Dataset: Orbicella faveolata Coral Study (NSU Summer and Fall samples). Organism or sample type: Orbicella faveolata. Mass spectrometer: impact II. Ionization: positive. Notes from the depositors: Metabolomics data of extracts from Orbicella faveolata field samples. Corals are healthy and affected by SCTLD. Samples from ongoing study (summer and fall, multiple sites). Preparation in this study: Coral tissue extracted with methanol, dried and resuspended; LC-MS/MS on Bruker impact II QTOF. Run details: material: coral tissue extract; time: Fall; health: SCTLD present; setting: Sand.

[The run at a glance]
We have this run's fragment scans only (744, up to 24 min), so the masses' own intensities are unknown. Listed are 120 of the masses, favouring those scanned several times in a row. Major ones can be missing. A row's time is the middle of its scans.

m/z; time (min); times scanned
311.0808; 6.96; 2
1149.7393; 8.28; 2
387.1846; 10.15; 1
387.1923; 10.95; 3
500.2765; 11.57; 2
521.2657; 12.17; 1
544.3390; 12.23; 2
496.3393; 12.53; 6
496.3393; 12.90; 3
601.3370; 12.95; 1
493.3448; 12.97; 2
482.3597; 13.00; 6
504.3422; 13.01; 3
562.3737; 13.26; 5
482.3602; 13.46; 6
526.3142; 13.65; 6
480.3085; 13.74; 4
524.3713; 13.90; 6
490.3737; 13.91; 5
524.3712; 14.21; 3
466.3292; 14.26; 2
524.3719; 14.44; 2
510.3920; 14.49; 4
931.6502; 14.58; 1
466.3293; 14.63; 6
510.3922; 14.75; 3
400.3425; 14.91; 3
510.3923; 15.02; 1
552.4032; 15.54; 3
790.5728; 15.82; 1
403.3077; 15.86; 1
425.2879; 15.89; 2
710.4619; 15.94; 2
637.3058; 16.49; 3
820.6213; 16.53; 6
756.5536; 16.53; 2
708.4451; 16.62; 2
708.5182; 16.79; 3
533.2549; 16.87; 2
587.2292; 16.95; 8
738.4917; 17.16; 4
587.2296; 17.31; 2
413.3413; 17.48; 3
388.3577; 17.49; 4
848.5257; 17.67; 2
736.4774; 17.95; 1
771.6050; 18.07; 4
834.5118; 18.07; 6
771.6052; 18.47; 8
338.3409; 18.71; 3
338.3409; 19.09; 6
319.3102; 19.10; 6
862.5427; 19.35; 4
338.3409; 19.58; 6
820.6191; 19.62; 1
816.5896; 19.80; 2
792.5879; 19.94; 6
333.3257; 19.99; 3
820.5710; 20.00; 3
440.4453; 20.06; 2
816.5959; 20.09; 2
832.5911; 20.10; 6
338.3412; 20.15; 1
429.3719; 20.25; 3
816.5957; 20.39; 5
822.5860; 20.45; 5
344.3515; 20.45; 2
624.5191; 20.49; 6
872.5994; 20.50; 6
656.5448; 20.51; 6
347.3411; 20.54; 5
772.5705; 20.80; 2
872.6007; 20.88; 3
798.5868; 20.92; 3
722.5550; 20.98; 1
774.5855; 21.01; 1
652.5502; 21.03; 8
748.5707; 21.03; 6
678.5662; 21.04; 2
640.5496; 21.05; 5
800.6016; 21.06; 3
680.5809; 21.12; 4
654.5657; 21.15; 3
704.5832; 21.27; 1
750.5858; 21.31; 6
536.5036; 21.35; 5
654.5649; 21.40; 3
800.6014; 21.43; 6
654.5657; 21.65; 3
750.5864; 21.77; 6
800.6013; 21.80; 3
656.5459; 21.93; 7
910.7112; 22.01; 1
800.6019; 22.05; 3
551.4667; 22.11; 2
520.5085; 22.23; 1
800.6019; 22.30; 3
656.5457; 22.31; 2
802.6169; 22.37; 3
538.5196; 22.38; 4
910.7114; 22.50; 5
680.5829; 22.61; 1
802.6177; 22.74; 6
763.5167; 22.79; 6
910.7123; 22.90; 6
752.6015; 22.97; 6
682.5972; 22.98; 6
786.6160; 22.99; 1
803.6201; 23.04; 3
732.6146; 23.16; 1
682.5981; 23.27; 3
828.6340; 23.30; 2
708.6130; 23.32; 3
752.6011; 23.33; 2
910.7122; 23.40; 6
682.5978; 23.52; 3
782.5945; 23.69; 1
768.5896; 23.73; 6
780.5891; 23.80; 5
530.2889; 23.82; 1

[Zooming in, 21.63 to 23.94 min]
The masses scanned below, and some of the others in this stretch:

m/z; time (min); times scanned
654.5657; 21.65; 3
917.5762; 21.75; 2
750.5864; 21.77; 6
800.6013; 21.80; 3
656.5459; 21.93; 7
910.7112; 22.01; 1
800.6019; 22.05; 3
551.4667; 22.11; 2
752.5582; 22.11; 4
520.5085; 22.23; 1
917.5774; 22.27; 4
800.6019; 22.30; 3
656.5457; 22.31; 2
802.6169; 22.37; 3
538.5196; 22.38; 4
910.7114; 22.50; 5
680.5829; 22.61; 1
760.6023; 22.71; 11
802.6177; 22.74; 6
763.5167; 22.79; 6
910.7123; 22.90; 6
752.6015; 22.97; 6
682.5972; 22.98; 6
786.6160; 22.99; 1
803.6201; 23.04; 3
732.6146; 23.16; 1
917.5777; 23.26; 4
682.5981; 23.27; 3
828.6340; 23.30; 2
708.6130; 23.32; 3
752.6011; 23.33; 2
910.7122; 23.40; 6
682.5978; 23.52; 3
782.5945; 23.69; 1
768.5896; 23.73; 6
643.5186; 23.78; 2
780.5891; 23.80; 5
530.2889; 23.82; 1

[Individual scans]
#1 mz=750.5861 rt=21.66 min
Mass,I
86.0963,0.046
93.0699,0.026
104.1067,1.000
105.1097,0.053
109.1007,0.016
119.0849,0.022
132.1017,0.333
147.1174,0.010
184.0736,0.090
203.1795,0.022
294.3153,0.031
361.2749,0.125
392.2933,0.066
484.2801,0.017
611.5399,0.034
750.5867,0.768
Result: Ion C44H80NO8+, likely [M+H]+ of C44H79NO8; structure open. Confidence 0.83. Class: Glycerolipids.
Peak assignments:
- 750.5867 precursor
- 392.2933 C27H38NO+
- 361.2749 C26H35N+•
- 132.1017 C6H14NO2+
- 104.1067 C5H14NO+
- 86.0963 C5H12N+

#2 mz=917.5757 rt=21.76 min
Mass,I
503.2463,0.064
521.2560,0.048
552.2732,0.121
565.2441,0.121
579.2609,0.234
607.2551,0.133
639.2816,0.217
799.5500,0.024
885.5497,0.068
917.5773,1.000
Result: Tentatively C=Cc1c(C)c2cc3nc(c4c5nc(cc6[nH]c(cc1[nH]2)c(C)c6CC)C(C)=C5C(=O)OC4(OC)C(=O)OC)C(CCC(=O)OCC=C(C)CCCC(C)CCCC(C)CCCC(C)C)C3C or a related isomer (C56H76N4O7, [M+H]+). This scan alone may not settle the call. Confidence 0.60.
Peak assignments:
- 917.5773 precursor
- 885.5497 C55H73N4O6+ (CH4O lost)
- 639.2816 C36H39N4O7+
- 607.2551 C35H35N4O6+
- 579.2609 C34H35N4O5+
- 565.2441 C33H33N4O5+
- 552.2732 C35H38NO5+
- 521.2560 C32H33N4O3+

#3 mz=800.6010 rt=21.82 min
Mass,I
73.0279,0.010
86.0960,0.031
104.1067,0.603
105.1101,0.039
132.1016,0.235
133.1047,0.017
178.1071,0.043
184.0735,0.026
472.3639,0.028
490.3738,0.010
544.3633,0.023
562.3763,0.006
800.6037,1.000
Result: Best ion formula, uncertain: C48H82NO8+.
Peak assignments:
- 800.6037 precursor
- 472.3639 C26H50NO6+
- 178.1071 C7H16NO4+
- 132.1016 C6H14NO2+
- 104.1067 C5H14NO+
- 86.0960 C5H12N+

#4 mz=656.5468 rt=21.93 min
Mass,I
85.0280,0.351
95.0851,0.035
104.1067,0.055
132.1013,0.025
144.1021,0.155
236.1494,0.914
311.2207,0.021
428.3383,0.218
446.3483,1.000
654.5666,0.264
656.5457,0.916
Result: [M+H]+ of DGTS 28:0, C38H73NO7 (rule-based lipid annotation). Sum composition; the individual chains are not resolved.
Peak assignments:
- 656.5457 precursor
- 446.3483 C24H48NO6+
- 236.1494 C10H22NO5+
- 144.1021 C7H14NO2+
- 85.0280 C4H5O2+

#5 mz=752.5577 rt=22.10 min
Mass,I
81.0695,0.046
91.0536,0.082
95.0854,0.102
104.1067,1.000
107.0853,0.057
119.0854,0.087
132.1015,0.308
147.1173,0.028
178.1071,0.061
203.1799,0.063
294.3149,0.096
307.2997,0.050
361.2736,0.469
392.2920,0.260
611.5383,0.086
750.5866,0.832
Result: Ion C43H79NO7P+, likely [M+H]+ of C43H78NO7P; structure open. Confidence 0.97.
Peak assignments:
- 611.5383 C41H71O3+ (C2H8NO4P lost)
- 361.2736 C23H37O3+
- 307.2997 C21H39O+
- 294.3149 C20H40N+
- 203.1799 C15H23+
- 178.1071 C7H16NO4+
- 132.1015 C6H14NO2+
- 119.0854 C9H11+
- 107.0853 C8H11+
- 104.1067 C5H14NO+
- 95.0854 C7H11+
- 91.0536 C7H7+
- 81.0695 C6H9+

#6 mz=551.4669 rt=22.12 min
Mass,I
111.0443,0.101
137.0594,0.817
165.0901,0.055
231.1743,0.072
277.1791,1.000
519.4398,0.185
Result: Formula only (level 4): ion C34H63O5+; adduct uncertain.
Peak assignments:
- 519.4398 C33H59O4+ (CH4O lost)
- 277.1791 C17H25O3+
- 231.1743 C16H23O+
- 165.0901 C10H13O2+
- 137.0594 C8H9O2+
- 111.0443 C6H7O2+

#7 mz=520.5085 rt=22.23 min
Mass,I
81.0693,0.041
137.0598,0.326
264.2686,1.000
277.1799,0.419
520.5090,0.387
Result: Ion C34H66NO2+, likely [M+H-H2O]+ of C34H67NO3; structure open. Confidence 0.99. Class: Sphingolipids.
Peak assignments:
- 520.5090 precursor
- 264.2686 C18H34N+
- 137.0598 C8H9O2+
- 81.0693 C6H9+

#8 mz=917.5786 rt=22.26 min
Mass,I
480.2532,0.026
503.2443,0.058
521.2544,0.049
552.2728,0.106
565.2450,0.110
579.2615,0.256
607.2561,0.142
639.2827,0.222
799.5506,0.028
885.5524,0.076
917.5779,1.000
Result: Ion C56H77N4O7+, likely [M+H]+ of C56H76N4O7; structure open. This scan alone may not settle the call. Confidence 0.74.
Peak assignments:
- 917.5779 precursor
- 885.5524 C55H73N4O6+ (CH4O lost)
- 639.2827 C36H39N4O7+
- 607.2561 C35H35N4O6+
- 579.2615 C34H35N4O5+
- 565.2450 C33H33N4O5+
- 552.2728 C35H38NO5+
- 480.2532 C32H34NO3+
Possible structures for C56H76N4O7 [M+H]+ (probability):
- C=Cc1c(C)c2cc3nc(c4c5nc(cc6[nH]c(cc1[nH]2)c(C)c6CC)C(C)=C5C(=O)OC4(OC)C(=O)OC)C(CCC(=O)OCC=C(C)CCCC(C)CCCC(C)CCCC(C)C)C3C: 29%
- C=Cc1c2[nH]c(c1C)C=C1N=C(C(=C(O)C(=O)OC)C3=NC(=CC4=NC(=C2)C(C)=C4CC)C(C)=C3C(=O)OC)C(CCC(=O)OCC=C(C)CCCC(C)CCCC(C)CCCC(C)C)C1C: 20%
- none of these: 51%

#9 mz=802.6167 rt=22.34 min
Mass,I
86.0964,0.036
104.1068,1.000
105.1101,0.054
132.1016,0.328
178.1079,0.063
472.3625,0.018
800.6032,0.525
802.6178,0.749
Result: Ion C48H84NO8+, likely [M+H]+ of C48H83NO8; structure open. Confidence 0.96.
Peak assignments:
- 802.6178 precursor
- 132.1016 C6H14NO2+
- 104.1068 C5H14NO+

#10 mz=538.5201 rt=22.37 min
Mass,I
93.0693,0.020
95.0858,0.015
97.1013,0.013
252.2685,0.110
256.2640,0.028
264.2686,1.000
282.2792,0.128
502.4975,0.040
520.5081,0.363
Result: Level 3: Cer 18:1;O2/16:0 | C34H67NO3 | [M+H]+.
Peak assignments:
- 520.5081 C34H66NO2+ (H2O lost)
- 502.4975 C34H64NO+ (2 H2O lost)
- 282.2792 C18H36NO+
- 264.2686 C18H34N+
- 252.2685 C17H34N+

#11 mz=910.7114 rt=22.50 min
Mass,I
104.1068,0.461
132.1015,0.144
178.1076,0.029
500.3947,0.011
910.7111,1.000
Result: Best ion formula, uncertain: C56H96NO8+.
Peak assignments:
- 910.7111 precursor
- 178.1076 C7H16NO4+
- 132.1015 C6H14NO2+
- 104.1068 C5H14NO+

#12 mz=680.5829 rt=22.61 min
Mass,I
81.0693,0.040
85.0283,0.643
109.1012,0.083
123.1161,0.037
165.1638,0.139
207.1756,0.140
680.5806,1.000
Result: Small ions: 165.1638 C12H21+, 123.1161 C9H15+, 109.1012 C8H13+, 85.0283 C4H5O2+, 81.0693 C6H9+.

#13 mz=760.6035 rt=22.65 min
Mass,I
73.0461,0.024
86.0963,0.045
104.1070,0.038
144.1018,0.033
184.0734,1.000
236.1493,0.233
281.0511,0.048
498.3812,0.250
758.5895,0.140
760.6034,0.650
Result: DGTS 36:4, C46H81NO7, [M+H]+; DGTS or DGTA betaine lipid by its class-specific fragments. Sum composition; the individual chains are not resolved.
Peak assignments:
- 760.6034 precursor
- 236.1493 C10H22NO5+

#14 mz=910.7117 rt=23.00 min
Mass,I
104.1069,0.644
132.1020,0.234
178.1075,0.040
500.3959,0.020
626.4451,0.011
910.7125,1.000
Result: Best ion formula, uncertain: C56H96NO8+.
Peak assignments:
- 910.7125 precursor
- 178.1075 C7H16NO4+
- 132.1020 C6H14NO2+
- 104.1069 C5H14NO+

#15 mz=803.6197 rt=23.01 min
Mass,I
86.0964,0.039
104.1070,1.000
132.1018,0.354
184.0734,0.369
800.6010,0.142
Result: Small ions: 132.1018 C6H14NO2+, 104.1070 C5H14NO+.

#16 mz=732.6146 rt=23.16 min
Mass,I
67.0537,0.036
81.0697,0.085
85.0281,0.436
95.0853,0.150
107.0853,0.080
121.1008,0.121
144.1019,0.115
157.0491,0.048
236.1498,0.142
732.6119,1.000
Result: Candidate ion formulas, none certain: C45H82NO6+ 0.55. Under C45H82NO6+: fragments: 236.1498 C10H22NO5+, 157.0491 C7H9O4+, 121.1008 C9H13+, 107.0853 C8H11+, 95.0853 C7H11+, 85.0281 C4H5O2+, 81.0697 C6H9+, 67.0537 C5H7+.

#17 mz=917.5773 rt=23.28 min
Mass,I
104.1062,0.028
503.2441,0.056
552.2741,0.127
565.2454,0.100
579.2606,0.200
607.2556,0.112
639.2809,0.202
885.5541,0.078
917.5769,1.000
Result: Best ion formula, uncertain: C56H77N4O7+. Confidence 0.63.
Peak assignments:
- 917.5769 precursor
- 885.5541 C55H73N4O6+ (CH4O lost)
- 639.2809 C36H39N4O7+
- 607.2556 C35H35N4O6+
- 579.2606 C34H35N4O5+
- 565.2454 C33H33N4O5+
- 552.2741 C35H38NO5+
- 104.1062 C5H14NO+
Possible structures for C56H76N4O7 [M+H]+ (probability):
- C=Cc1c(C)c2cc3nc(c4c5nc(cc6[nH]c(cc1[nH]2)c(C)c6CC)C(C)=C5C(=O)OC4(OC)C(=O)OC)C(CCC(=O)OCC=C(C)CCCC(C)CCCC(C)CCCC(C)C)C3C: 50%
- none of these: 50%

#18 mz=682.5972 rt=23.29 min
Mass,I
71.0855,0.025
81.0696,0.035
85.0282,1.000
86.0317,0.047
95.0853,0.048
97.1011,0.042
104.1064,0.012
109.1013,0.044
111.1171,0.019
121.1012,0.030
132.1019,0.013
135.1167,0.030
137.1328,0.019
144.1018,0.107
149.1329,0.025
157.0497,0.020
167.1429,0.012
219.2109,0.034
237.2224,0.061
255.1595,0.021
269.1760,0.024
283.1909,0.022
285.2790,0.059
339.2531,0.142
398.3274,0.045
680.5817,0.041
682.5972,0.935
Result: Candidate ion formulas, none certain: C41H80NO6+ 0.86. Under C41H80NO6+: assigned ions: 398.3274 C23H44NO4+, 339.2531 C20H35O4+, 285.2790 C18H37O2+, 109.1013 C8H13+, 97.1011 C7H13+, 95.0853 C7H11+, 85.0282 C4H5O2+.

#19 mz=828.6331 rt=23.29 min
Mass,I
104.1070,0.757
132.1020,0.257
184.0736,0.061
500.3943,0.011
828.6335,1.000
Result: Best ion formula, uncertain: C50H86NO8+.
Peak assignments:
- 828.6335 precursor
- 132.1020 C6H14NO2+
- 104.1070 C5H14NO+

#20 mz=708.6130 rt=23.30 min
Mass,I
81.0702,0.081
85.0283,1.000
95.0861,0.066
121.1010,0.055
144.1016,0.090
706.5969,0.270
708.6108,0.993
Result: Best ion formula, uncertain: C43H82NO6+. This scan alone may not settle the call. Confidence 0.68.
Peak assignments:
- 708.6108 precursor
- 144.1016 C7H14NO2+
- 121.1010 C9H13+
- 95.0861 C7H11+
- 85.0283 C4H5O2+
- 81.0702 C6H9+

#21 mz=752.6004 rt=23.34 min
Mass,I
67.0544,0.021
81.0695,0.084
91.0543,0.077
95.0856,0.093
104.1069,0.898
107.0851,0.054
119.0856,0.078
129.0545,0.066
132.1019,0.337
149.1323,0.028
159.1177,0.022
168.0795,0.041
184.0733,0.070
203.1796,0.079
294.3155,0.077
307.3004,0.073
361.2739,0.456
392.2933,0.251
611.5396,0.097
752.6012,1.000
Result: Best ion formula, uncertain: C44H82NO8+.
Peak assignments:
- 752.6012 precursor
- 611.5396 C41H71O3+
- 392.2933 C27H38NO+
- 361.2739 C23H37O3+
- 294.3155 C20H40N+
- 203.1796 C15H23+
- 168.0795 C12H10N+
- 132.1019 C6H14NO2+
- 129.0545 C6H9O3+
- 119.0856 C9H11+
- 107.0851 C8H11+
- 104.1069 C5H14NO+
- 95.0856 C7H11+
- 91.0543 C7H7+
- 81.0695 C6H9+

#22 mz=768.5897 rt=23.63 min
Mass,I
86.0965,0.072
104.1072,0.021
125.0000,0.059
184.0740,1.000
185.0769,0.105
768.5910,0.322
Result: ether phosphatidylcholine; PC O-36:4; C44H82NO7P; [M+H]+. Only the total of carbons and double bonds is known.
Peak assignments:
- 768.5910 precursor
- 125.0000 C2H6O4P+
- 86.0965 C5H12N+

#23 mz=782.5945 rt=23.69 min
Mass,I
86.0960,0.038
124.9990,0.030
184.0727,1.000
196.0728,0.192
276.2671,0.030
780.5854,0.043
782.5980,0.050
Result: Best ion formula, uncertain: C45H83NO7P+.

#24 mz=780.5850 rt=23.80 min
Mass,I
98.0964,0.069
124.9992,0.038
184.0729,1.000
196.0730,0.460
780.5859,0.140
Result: Best ion formula, uncertain: C45H83NO7P+.
Peak assignments:
- 780.5859 precursor
- 196.0730 C6H15NO4P+
- 98.0964 C6H12N+

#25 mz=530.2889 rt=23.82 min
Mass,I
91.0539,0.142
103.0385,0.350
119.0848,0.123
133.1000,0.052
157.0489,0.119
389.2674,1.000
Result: The ion is C26H45NO8P+. Confidence 0.98.
Peak assignments:
- 389.2674 C24H37O4+ (C2H8NO4P lost)
- 157.0489 C7H9O4+
- 133.1000 C10H13+
- 119.0848 C9H11+
- 103.0385 C4H7O3+
- 91.0539 C7H7+

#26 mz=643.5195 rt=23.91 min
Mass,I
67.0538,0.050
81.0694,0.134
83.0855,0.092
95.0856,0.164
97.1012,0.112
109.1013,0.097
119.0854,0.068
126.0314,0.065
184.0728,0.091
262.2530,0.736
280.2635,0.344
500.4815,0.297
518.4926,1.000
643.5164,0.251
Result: Ion C36H72N2O5P+, likely [M+H]+ of C36H71N2O5P; structure open. Confidence 0.72.
Peak assignments:
- 643.5164 precursor
- 518.4926 C34H64NO2+ (C2H8NO3P lost)
- 500.4815 C34H62NO+
- 280.2635 C18H34NO+
- 262.2530 C18H32N+
- 126.0314 C2H9NO3P+
- 119.0854 C9H11+
- 109.1013 C8H13+
- 97.1012 C7H13+
- 95.0856 C7H11+
- 83.0855 C6H11+
- 81.0694 C6H9+
- 67.0538 C5H7+
Possible structures for C36H71N2O5P [M+H]+ (probability):
- CCCCCCCCCC=CCCC=CC(O)C(COP(=O)(O)CCN)NC(=O)CCCCCCCCCCCCCCC: 35%
- none of these: 65%

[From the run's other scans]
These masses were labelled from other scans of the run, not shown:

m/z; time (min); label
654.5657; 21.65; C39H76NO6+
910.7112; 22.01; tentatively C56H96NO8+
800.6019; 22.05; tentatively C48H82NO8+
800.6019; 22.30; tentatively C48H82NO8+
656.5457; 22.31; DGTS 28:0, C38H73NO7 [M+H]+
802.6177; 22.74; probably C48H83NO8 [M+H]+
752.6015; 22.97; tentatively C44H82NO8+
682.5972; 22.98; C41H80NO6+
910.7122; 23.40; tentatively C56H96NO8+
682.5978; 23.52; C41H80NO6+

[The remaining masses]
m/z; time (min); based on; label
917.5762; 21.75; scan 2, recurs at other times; tentatively C=Cc1c(C)c2cc3nc(c4c5nc(cc6[nH]c(cc1[nH]2)c(C)c6CC)C(C)=C5C(=O)OC4(OC)C(=O)OC)C(CCC(=O)OCC=C(C)CCCC(C)CCCC(C)CCCC(C)C)C3C or an isomer, C56H76N4O7 [M+H]+ (perhaps background, or a peak's tail)
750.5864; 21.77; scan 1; probably C44H79NO8 [M+H]+
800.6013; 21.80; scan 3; tentatively C48H82NO8+
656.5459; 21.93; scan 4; DGTS 28:0, C38H73NO7 [M+H]+
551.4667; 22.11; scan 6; C34H63O5+
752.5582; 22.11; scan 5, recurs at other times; probably C43H78NO7P [M+H]+ (perhaps background, or a peak's tail)
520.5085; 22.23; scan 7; probably C34H67NO3 [M+H-H2O]+
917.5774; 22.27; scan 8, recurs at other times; probably C56H76N4O7 [M+H]+ (perhaps background, or a peak's tail)
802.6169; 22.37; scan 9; probably C48H83NO8 [M+H]+
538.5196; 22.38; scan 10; Cer 18:1;O2/16:0, C34H67NO3 [M+H]+
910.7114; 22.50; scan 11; tentatively C56H96NO8+
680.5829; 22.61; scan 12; no label
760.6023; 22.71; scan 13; DGTS 36:4, C46H81NO7 [M+H]+
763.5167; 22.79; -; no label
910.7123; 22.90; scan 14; tentatively C56H96NO8+
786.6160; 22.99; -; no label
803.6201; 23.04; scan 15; no label
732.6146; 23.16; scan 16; no label
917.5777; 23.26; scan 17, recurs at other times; tentatively C56H77N4O7+ (perhaps background, or a peak's tail)
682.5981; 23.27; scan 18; no label
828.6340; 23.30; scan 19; tentatively C50H86NO8+
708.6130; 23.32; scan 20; tentatively C43H82NO6+
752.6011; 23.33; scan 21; tentatively C44H82NO8+
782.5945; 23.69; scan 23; perhaps an isotope peak of C45H83NO7P+
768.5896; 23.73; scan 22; PC O-36:4, C44H82NO7P [M+H]+
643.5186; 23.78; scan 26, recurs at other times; probably C36H71N2O5P [M+H]+ (perhaps background, or a peak's tail)
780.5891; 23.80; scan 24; tentatively C45H83NO7P+
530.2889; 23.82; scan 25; C26H45NO8P+